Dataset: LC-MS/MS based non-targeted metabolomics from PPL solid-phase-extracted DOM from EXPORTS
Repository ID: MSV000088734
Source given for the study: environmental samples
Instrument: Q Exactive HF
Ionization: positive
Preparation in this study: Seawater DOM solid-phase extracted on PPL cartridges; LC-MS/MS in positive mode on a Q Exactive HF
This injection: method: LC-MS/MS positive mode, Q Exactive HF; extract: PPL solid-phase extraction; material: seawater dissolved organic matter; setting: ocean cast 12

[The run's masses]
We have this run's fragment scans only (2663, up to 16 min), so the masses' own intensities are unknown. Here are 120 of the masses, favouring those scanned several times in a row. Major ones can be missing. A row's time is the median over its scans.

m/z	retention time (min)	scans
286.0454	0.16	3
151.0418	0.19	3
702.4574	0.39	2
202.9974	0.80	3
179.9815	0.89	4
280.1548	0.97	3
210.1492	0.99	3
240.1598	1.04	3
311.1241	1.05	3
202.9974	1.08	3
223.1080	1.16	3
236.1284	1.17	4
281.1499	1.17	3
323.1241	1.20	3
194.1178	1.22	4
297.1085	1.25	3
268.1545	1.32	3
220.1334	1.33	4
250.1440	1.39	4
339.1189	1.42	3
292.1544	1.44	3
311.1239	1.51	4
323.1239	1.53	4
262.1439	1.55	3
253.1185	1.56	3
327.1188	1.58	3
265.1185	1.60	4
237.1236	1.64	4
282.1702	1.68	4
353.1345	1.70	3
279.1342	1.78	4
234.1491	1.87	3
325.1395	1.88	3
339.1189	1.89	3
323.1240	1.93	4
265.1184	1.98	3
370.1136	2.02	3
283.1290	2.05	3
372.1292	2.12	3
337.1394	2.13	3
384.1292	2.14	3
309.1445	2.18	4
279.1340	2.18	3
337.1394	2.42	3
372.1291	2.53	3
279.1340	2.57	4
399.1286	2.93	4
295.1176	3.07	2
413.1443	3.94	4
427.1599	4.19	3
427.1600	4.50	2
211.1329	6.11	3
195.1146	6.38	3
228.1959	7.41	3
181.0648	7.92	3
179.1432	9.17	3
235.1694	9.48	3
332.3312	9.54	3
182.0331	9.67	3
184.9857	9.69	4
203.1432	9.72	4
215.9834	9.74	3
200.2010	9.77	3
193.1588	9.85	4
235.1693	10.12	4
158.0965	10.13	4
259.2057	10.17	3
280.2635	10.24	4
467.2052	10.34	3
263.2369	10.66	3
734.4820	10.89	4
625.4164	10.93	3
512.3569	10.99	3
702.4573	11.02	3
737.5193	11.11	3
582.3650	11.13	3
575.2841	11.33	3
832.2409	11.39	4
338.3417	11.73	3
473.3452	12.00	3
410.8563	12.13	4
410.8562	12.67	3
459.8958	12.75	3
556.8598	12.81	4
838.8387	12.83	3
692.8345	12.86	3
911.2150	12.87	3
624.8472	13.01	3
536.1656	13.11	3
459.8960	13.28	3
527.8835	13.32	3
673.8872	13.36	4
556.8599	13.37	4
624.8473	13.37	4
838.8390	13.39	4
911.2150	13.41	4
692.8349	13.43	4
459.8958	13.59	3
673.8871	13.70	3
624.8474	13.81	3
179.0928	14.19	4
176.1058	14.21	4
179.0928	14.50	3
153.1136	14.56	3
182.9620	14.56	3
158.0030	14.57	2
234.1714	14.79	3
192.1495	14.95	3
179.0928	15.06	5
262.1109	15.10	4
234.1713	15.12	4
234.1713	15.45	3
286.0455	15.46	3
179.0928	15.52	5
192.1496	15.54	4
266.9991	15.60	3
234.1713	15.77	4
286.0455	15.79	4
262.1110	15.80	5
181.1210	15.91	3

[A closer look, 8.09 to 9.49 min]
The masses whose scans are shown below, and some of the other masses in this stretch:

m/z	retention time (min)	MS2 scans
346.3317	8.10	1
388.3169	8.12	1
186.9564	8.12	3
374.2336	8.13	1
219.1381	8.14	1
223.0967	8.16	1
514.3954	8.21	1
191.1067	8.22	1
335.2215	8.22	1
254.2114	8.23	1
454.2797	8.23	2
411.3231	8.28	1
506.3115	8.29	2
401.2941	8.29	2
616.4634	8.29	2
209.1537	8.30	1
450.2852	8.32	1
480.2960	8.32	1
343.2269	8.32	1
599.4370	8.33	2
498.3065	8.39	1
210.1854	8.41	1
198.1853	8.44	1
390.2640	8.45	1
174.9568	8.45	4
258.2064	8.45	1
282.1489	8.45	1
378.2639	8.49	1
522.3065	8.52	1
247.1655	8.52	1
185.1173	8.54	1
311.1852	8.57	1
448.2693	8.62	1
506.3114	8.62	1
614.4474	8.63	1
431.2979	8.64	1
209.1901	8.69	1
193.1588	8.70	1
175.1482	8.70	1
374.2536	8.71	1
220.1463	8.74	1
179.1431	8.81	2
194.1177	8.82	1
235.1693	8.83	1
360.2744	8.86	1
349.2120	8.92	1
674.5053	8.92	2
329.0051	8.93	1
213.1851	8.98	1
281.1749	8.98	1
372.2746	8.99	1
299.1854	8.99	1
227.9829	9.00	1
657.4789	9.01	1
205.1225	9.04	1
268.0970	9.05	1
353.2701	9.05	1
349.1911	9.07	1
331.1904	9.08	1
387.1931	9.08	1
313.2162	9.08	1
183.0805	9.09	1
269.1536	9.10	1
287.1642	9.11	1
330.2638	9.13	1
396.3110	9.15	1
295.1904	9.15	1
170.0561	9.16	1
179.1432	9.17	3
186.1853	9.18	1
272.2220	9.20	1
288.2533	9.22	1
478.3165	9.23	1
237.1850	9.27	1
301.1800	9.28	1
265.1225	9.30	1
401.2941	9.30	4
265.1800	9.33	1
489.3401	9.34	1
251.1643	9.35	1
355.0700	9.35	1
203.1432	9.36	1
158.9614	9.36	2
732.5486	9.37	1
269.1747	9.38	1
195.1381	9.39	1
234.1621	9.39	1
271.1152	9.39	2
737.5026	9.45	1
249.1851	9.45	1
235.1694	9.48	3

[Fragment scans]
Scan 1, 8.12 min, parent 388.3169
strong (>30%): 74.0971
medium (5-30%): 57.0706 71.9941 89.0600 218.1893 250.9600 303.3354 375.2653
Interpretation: By mass alone: 89.0600 C4H9O2+, 74.0971 C4H12N+.

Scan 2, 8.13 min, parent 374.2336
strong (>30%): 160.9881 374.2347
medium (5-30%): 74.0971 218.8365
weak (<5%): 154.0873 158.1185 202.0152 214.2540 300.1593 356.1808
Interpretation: [M+Na]+ of C17H37NO4S; a weak lead is dodecyl-(2-hydroxy-3-sulfopropyl)-dimethylazanium, CCCCCCCCCCCC[N+](C)(C)CC(O)CS(=O)(=O)[O-] or something close to it.
Fragment ions:
74.0971 = C4H12N+
154.0873 = C8H12NO2+
158.1185 = C8H16NO2+
160.9881 = C3H6NaO4S+
214.2540 = C14H32N+ (loss of C3H5NaO4S)
374.2347 = C17H37NNaO4S+ (precursor)

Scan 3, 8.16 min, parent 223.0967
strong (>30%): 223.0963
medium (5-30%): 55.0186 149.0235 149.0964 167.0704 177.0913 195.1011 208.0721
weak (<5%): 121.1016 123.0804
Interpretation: C12H15O4+; most likely C12H14O4 as [M+H]+. No structure assigned.
Fragment ions:
55.0186 = C3H3O+ (loss of C9H12O3)
121.1016 = C9H13+ (loss of C3H2O4)
123.0804 = C8H11O+ (loss of C4H4O3)
149.0235 = C8H5O3+ (loss of C4H10O)
149.0964 = C10H13O+ (loss of C2H2O3)
167.0704 = C9H11O3+ (loss of C3H4O)
177.0913 = C11H13O2+ (loss of CH2O2)
223.0963 = C12H15O4+ (precursor)

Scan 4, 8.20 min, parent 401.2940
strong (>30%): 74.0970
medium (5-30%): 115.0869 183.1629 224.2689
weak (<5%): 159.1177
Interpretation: By mass alone: 115.0869 C5H11N2O+, 74.0970 C4H12N+.

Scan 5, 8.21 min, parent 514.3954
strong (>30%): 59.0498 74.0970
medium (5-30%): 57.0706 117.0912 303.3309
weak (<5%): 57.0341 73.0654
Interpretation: By mass alone: 117.0912 C6H13O2+, 74.0970 C4H12N+.

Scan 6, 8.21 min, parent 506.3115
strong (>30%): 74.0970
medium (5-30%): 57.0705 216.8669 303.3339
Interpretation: By mass alone: 74.0970 C4H12N+, 57.0705 C4H9+. Candidate ion formulas, none certain: C28H44NO7+ 0.47.

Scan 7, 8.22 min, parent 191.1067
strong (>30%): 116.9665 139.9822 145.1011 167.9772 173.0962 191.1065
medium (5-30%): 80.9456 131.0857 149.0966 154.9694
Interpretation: Ion formula C12H15O2+; adduct and structure open.

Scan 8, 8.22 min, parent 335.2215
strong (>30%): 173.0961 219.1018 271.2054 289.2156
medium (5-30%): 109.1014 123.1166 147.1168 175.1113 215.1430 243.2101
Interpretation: C20H31O4+; most likely C20H30O4 as [M+H]+. No structure assigned.
Fragment ions:
109.1014 = C8H13+
123.1166 = C9H15+
147.1168 = C11H15+ (loss of C9H16O4)
173.0961 = C12H13O+ (loss of C8H18O3)
175.1113 = C12H15O+ (loss of C8H16O3)
215.1430 = C15H19O+ (loss of C5H12O3)
219.1018 = C13H15O3+ (loss of C7H16O)

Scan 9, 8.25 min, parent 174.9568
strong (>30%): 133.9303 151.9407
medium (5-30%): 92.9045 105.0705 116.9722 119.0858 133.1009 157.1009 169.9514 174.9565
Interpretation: Reads as inorganic or metal-containing ion.

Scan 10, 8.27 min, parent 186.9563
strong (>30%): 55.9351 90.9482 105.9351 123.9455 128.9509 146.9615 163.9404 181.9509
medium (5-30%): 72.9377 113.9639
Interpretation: Reads as inorganic or metal-containing ion.

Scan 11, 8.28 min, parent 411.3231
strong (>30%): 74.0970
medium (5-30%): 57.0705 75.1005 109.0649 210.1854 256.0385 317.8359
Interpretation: By mass alone: 109.0649 C7H9O+, 74.0970 C4H12N+. Candidate ion formulas, none certain: C23H43N2O4+ 0.11.

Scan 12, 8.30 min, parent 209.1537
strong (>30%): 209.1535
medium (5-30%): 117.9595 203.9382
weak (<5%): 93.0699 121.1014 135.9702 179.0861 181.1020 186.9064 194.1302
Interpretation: Best ion formula, uncertain: C13H21O2+.

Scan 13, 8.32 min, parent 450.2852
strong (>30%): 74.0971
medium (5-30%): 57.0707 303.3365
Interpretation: Best ion formula, uncertain: C25H40NO6+. This scan alone may not settle the call.
Fragment ions:
57.0707 = C4H9+

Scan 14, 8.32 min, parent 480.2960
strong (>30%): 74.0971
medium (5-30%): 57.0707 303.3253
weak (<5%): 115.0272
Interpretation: Best ion formula, uncertain: C26H42NO7+. This ion alone may not settle the call.
Fragment ions:
57.0707 = C4H9+
74.0971 = C4H12N+

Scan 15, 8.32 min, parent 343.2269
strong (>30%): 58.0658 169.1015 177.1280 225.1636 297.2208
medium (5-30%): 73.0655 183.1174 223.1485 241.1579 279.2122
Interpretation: Ion formula C22H31O3+; adduct and structure open.
Fragment ions:
73.0655 = C4H9O+
169.1015 = C13H13+ (loss of C9H18O3)
177.1280 = C12H17O+ (loss of C10H14O2)
183.1174 = C14H15+ (loss of C8H16O3)
223.1485 = C17H19+ (loss of C5H12O3)
225.1636 = C17H21+ (loss of C5H10O3)
279.2122 = C21H27+ (loss of CH2O2 + H2O)

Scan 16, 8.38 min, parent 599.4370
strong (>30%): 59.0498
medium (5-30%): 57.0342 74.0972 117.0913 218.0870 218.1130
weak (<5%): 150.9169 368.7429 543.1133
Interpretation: [M+H]+ of C30H62O11; a weak lead is PPG (10), CC(O)COC(C)COC(C)COC(C)COC(C)COC(C)COC(C)COC(C)COC(C)COC(C)CO or something close to it. This ion alone may not settle the call.
Fragment ions:
57.0342 = C3H5O+
59.0498 = C3H7O+
117.0913 = C6H13O2+

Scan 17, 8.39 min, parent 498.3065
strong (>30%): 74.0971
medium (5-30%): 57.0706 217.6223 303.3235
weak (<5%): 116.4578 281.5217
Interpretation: Best ion formula, uncertain: C26H44NO8+. This ion alone may not settle the call.
Fragment ions:
57.0706 = C4H9+
74.0971 = C4H12N+

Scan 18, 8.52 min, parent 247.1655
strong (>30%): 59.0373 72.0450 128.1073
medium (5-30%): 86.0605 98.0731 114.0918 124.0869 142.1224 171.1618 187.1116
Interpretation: C11H23N2O4+; most likely C11H22N2O4 as [M+H]+. No structure assigned.
Structure candidates for C11H22N2O4 [M+H]+, most likely first:
NC(=O)CCCCCCCCCCO[N+](=O)[O-] (in silico) 0.10
something else 0.90
Fragment ions:
72.0450 = C3H6NO+ (loss of C8H17NO3)
86.0605 = C4H8NO+ (loss of C7H15NO3)
114.0918 = C6H12NO+ (loss of C5H11NO3)
128.1073 = C7H14NO+ (loss of C4H9NO3)
142.1224 = C8H16NO+ (loss of C3H7NO3)

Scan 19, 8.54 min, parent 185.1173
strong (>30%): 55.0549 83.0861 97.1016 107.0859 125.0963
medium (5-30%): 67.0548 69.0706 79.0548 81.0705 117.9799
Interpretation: Ion formula C10H17O3+; adduct and structure open.
Structure candidates for C10H18O4 [M+H-H2O]+, most likely first:
COC(=O)CCCCCCCC(=O)O 0.22
Sebacic acid, O=C(O)CCCCCCCCC(=O)O 0.04
something else 0.74
Fragment ions:
55.0549 = C4H7+ (loss of C6H10O3)
67.0548 = C5H7+ (loss of C5H10O3)
69.0706 = C5H9+ (loss of C5H8O3)
79.0548 = C6H7+ (loss of C4H10O3)
81.0705 = C6H9+ (loss of C4H8O3)
83.0861 = C6H11+ (loss of C4H6O3)
97.1016 = C7H13+ (loss of C3H4O3)
107.0859 = C8H11+ (loss of C2H6O3)
125.0963 = C8H13O+ (loss of C2H4O2)

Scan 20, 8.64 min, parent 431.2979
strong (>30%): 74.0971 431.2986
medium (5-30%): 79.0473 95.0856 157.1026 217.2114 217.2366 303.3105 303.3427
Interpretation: By mass alone: 95.0856 C7H11+, 74.0971 C4H12N+.

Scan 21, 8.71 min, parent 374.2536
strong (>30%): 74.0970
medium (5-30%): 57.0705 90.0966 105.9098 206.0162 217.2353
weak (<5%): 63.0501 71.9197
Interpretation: Ion formula C19H36NO6+; adduct and structure open.
Fragment ions:
57.0705 = C4H9+
74.0970 = C4H12N+

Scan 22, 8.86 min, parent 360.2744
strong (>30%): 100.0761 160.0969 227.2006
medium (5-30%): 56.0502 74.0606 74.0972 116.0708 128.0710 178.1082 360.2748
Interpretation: C19H38NO5+; most likely C19H37NO5 as [M+H]+. No structure assigned.
Fragment ions:
56.0502 = C3H6N+
74.0606 = C3H8NO+
74.0972 = C4H12N+
100.0761 = C5H10NO+
116.0708 = C5H10NO2+
128.0710 = C6H10NO2+
160.0969 = C7H14NO3+
178.1082 = C7H16NO4+ (loss of C12H22O)
227.2006 = C14H27O2+ (loss of C5H11NO3)
360.2748 = C19H38NO5+ (precursor)

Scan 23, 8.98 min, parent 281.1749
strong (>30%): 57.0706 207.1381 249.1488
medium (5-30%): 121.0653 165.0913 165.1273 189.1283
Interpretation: Ion formula C16H25O4+; adduct and structure open.
Fragment ions:
57.0706 = C4H9+
121.0653 = C8H9O+ (loss of C8H16O3)
165.0913 = C10H13O2+ (loss of C6H12O2)
165.1273 = C11H17O+ (loss of C5H8O3)
189.1283 = C13H17O+ (loss of C3H8O3)
207.1381 = C13H19O2+ (loss of C3H6O2)
249.1488 = C15H21O3+ (loss of CH4O)

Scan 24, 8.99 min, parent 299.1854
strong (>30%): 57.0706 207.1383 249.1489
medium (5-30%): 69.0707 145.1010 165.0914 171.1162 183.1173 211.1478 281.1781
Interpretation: C16H27O5+; most likely C16H26O5 as [M+H]+. No structure assigned.
Fragment ions:
57.0706 = C4H9+
69.0707 = C5H9+
145.1010 = C11H13+
165.0914 = C10H13O2+ (loss of C6H14O3)
183.1173 = C14H15+
207.1383 = C13H19O2+ (loss of C3H8O3)
249.1489 = C15H21O3+

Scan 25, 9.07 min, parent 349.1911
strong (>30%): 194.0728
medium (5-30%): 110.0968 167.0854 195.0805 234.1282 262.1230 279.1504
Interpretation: Ion formula C22H25N2O2+; adduct and structure open.
Fragment ions:
110.0968 = C7H12N+
167.0854 = C13H11+ (loss of C9H14N2O2)
194.0728 = C14H10O+•
195.0805 = C14H11O+ (loss of C8H14N2O)
234.1282 = C17H16N+ (loss of C5H9NO2)
262.1230 = C18H16NO+ (loss of C4H9NO)
279.1504 = C18H19N2O+ (loss of C4H6O)

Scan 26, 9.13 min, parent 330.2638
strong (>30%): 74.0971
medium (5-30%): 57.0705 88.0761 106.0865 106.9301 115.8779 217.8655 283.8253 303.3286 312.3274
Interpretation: Ion formula C18H36NO4+; adduct and structure open. This scan alone may not settle the call.
Structure candidates for C18H35NO4 [M+H]+, most likely first:
3-[2-carboxyethyl(dodecyl)amino]propanoic acid, CCCCCCCCCCCCN(CCC(=O)O)CCC(=O)O 0.25
something else 0.75
Fragment ions:
57.0705 = C4H9+
74.0971 = C4H12N+
88.0761 = C4H10NO+
106.0865 = C4H12NO2+

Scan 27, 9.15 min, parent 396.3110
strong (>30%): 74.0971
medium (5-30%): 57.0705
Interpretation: Ion formula C23H42NO4+; adduct and structure open.
Fragment ions:
57.0705 = C4H9+
74.0971 = C4H12N+

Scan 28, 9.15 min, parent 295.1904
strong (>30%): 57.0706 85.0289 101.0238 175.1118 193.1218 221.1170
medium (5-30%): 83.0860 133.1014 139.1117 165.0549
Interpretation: Ion formula C17H27O4+; adduct and structure open.
Fragment ions:
57.0706 = C4H9+
83.0860 = C6H11+
85.0289 = C4H5O2+
101.0238 = C4H5O3+ (loss of C13H22O)
133.1014 = C10H13+ (loss of C7H14O4)
139.1117 = C9H15O+ (loss of C8H12O3)
165.0549 = C9H9O3+ (loss of C8H18O)
175.1118 = C12H15O+ (loss of C5H12O3)
221.1170 = C13H17O3+ (loss of C4H10O)

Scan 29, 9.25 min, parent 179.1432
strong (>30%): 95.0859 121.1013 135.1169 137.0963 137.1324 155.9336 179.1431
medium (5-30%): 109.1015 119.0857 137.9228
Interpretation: C12H19O+; most likely C12H18O as [M+H]+. No structure assigned.
Fragment ions:
95.0859 = C7H11+ (loss of C5H8O)
109.1015 = C8H13+ (loss of C4H6O)
119.0857 = C9H11+ (loss of C3H8O)
121.1013 = C9H13+ (loss of C3H6O)
135.1169 = C10H15+ (loss of C2H4O)
137.0963 = C9H13O+ (loss of C3H6)
137.1324 = C10H17+ (loss of C2H2O)
179.1431 = C12H19O+ (precursor)

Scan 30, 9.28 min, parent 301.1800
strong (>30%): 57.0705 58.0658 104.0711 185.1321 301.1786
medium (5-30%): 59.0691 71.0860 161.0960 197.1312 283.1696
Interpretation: Ion formula C19H25O3+; adduct and structure open.

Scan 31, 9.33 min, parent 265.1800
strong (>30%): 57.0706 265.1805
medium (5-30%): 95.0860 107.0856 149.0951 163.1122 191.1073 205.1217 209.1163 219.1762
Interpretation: C16H25O3+; most likely C16H24O3 as [M+H]+. No structure assigned.
Structure candidates for C16H24O3 [M+H]+, most likely first:
2-(3,5-ditert-butyl-4-hydroxyphenyl)acetic acid, CC(C)(C)c1cc(CC(=O)O)cc(C(C)(C)C)c1O 0.13
1-(3,5-ditert-butyl-4-hydroxyphenyl)-2-hydroxyethanone, CC(C)(C)c1cc(C(=O)CO)cc(C(C)(C)C)c1O (in silico) 0.03
something else 0.84
Fragment ions:
57.0706 = C4H9+
95.0860 = C7H11+ (loss of C9H14O3)
107.0856 = C8H11+ (loss of C8H14O3)
163.1122 = C11H15O+ (loss of C5H10O2)
191.1073 = C12H15O2+ (loss of C4H10O)
265.1805 = C16H25O3+ (precursor)

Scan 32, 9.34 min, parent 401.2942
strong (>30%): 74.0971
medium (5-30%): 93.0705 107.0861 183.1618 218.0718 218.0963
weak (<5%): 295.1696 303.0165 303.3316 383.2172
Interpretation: By mass alone: 107.0861 C8H11+, 93.0705 C7H9+, 74.0971 C4H12N+.

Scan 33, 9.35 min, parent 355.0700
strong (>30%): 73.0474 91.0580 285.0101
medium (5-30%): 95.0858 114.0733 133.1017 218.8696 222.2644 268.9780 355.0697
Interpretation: Reads as siloxane background ion.

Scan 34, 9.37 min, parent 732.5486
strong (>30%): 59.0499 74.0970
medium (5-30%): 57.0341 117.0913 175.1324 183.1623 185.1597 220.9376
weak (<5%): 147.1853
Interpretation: Ion formula C36H78NO13+; adduct and structure open. Class: Organooxygen compounds.
Fragment ions:
57.0341 = C3H5O+
59.0499 = C3H7O+
117.0913 = C6H13O2+

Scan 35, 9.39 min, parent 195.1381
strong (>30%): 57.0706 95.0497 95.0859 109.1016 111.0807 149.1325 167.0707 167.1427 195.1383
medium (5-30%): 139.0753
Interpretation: C12H19O2+; most likely C12H18O2 as [M+H]+. No structure assigned.
Fragment ions:
57.0706 = C4H9+ (loss of C8H10O2)
95.0497 = C6H7O+ (loss of C6H12O)
95.0859 = C7H11+ (loss of C5H8O2)
109.1016 = C8H13+ (loss of C4H6O2)
111.0807 = C7H11O+ (loss of C5H8O)
139.0753 = C8H11O2+ (loss of C4H8)
149.1325 = C11H17+ (loss of CH2O2)
167.1427 = C11H19O+ (loss of CO)
195.1383 = C12H19O2+ (precursor)

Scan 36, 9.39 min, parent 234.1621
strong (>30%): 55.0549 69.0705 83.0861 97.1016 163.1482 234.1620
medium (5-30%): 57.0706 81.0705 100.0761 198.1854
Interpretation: Best ion formula, uncertain: C12H25ClNO+.
Structure candidates for C12H24ClNO [M+H]+, most likely first:
12-chlorododecanamide, NC(=O)CCCCCCCCCCCCl 0.37
something else 0.63
Fragment ions:
55.0549 = C4H7+ (loss of C8H18ClNO)
57.0706 = C4H9+ (loss of C8H16ClNO)
69.0705 = C5H9+ (loss of C7H16ClNO)
81.0705 = C6H9+
83.0861 = C6H11+ (loss of C6H14ClNO)
97.1016 = C7H13+ (loss of C5H12ClNO)
100.0761 = C5H10NO+ (loss of C7H15Cl)
198.1854 = C12H24NO+ (loss of HCl)
234.1620 = C12H25ClNO+ (precursor)

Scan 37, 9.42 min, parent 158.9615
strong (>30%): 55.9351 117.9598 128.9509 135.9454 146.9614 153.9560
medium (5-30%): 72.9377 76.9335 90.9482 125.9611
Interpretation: Reads as salt cluster ion.

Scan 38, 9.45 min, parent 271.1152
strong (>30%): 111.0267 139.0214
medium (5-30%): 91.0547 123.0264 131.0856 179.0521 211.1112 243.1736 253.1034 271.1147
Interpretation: C17H19OS+; most likely C17H18OS as [M+H]+. No structure assigned.
Fragment ions:
91.0547 = C7H7+ (loss of C10H12OS)
111.0267 = C6H7S+ (loss of C11H12O)
123.0264 = C7H7S+ (loss of C10H12O)
131.0856 = C10H11+ (loss of C7H8OS)
139.0214 = C7H7OS+ (loss of C10H12)
179.0521 = C10H11OS+ (loss of C7H8)
271.1147 = C17H19OS+ (precursor)

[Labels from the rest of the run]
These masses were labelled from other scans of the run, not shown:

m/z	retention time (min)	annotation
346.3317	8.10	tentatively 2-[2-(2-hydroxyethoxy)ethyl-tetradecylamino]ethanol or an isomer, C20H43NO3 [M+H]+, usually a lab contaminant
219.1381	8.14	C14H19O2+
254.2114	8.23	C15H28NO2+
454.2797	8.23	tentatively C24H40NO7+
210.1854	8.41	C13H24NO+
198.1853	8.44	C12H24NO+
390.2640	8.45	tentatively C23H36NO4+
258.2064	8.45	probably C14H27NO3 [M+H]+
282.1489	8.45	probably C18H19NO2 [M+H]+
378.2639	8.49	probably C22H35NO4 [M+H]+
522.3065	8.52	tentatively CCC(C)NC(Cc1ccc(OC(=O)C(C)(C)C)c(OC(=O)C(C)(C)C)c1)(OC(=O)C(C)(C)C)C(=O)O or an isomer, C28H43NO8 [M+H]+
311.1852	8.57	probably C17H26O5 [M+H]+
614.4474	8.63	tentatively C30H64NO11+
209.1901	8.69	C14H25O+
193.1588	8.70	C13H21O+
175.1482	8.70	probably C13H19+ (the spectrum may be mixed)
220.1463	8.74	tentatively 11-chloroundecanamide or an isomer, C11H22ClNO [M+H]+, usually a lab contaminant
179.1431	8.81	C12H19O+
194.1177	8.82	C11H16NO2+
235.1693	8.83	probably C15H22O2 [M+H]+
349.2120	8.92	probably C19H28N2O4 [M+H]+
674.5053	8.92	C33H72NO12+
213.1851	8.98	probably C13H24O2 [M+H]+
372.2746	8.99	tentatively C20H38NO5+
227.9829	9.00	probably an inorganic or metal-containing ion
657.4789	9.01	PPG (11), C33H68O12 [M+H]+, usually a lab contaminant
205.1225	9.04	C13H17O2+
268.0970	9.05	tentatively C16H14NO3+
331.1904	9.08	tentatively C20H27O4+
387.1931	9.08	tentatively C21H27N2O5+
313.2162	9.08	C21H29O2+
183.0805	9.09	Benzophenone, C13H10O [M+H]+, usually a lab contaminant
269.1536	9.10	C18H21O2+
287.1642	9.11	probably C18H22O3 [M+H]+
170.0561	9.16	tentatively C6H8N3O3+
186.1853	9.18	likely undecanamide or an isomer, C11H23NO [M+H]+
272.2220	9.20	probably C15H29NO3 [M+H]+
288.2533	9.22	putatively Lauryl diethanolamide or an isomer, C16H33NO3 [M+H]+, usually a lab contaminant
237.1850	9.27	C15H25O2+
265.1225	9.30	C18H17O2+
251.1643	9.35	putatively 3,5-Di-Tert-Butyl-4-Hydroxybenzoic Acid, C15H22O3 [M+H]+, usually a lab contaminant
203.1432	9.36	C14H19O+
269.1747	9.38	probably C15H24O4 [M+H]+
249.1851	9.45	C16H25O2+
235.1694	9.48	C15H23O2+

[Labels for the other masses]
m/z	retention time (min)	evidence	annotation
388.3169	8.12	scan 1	unknown
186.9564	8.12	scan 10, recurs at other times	probably an inorganic or metal-containing ion (perhaps background, or a peak's tail)
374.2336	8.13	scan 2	tentatively dodecyl-(2-hydroxy-3-sulfopropyl)-dimethylazanium or an isomer, C17H37NO4S [M+Na]+, usually a lab contaminant
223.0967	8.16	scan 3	probably C12H14O4 [M+H]+
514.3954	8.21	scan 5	unknown
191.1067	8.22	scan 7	probably C12H15O2+
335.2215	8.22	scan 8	probably C20H30O4 [M+H]+
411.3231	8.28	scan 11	unknown
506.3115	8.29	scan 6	unknown
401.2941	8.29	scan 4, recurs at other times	unknown (perhaps background, or a peak's tail)
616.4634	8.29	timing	probably [M+NH4]+ of the molecule that gives 599.4370 (tentatively PPG (10) or an isomer), usually a lab contaminant
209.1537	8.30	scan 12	tentatively C13H21O2+
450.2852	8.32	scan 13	tentatively C25H40NO6+
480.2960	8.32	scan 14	tentatively C26H42NO7+
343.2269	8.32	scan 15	C22H31O3+
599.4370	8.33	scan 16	tentatively PPG (10) or an isomer, C30H62O11 [M+H]+, usually a lab contaminant
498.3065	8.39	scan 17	tentatively C26H44NO8+
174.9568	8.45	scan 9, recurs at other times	probably an inorganic or metal-containing ion (perhaps background, or a peak's tail)
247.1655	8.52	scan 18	probably C11H22N2O4 [M+H]+
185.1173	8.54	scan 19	C10H17O3+
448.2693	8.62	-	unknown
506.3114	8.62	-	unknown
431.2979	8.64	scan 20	unknown
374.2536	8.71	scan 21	C19H36NO6+
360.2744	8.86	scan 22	probably C19H37NO5 [M+H]+
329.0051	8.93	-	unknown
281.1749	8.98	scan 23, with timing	probably [M+H-H2O]+ of the molecule that gives 299.1854 (C16H26O5)
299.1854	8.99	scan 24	probably C16H26O5 [M+H]+
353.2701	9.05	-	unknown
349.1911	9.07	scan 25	C22H25N2O2+
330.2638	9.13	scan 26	probably C18H36NO4+
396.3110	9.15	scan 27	C23H42NO4+
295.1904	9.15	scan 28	C17H27O4+
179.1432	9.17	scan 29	probably C12H18O [M+H]+
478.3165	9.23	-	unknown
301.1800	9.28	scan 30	probably C19H25O3+
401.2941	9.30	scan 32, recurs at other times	unknown (perhaps background, or a peak's tail)
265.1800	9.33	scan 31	probably C16H24O3 [M+H]+
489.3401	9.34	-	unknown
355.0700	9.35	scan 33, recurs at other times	probably a siloxane background ion (perhaps background, or a peak's tail)
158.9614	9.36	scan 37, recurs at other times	probably a salt cluster ion (perhaps background, or a peak's tail)
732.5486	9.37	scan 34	C36H78NO13+
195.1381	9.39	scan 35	probably C12H18O2 [M+H]+
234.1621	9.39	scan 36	tentatively C12H25ClNO+
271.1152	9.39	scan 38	probably C17H18OS [M+H]+
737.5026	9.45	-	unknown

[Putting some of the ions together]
- At 8.33 min, 2 masses probably come from one molecule, tentatively PPG (10) or an isomer (C30H62O11), usually a lab contaminant: 599.4370 [M+H]+ and 616.4634 [M+NH4]+.
- At 8.99 min, 2 masses probably come from one molecule, C16H26O5: 299.1854 [M+H]+ and 281.1749 [M+H-H2O]+.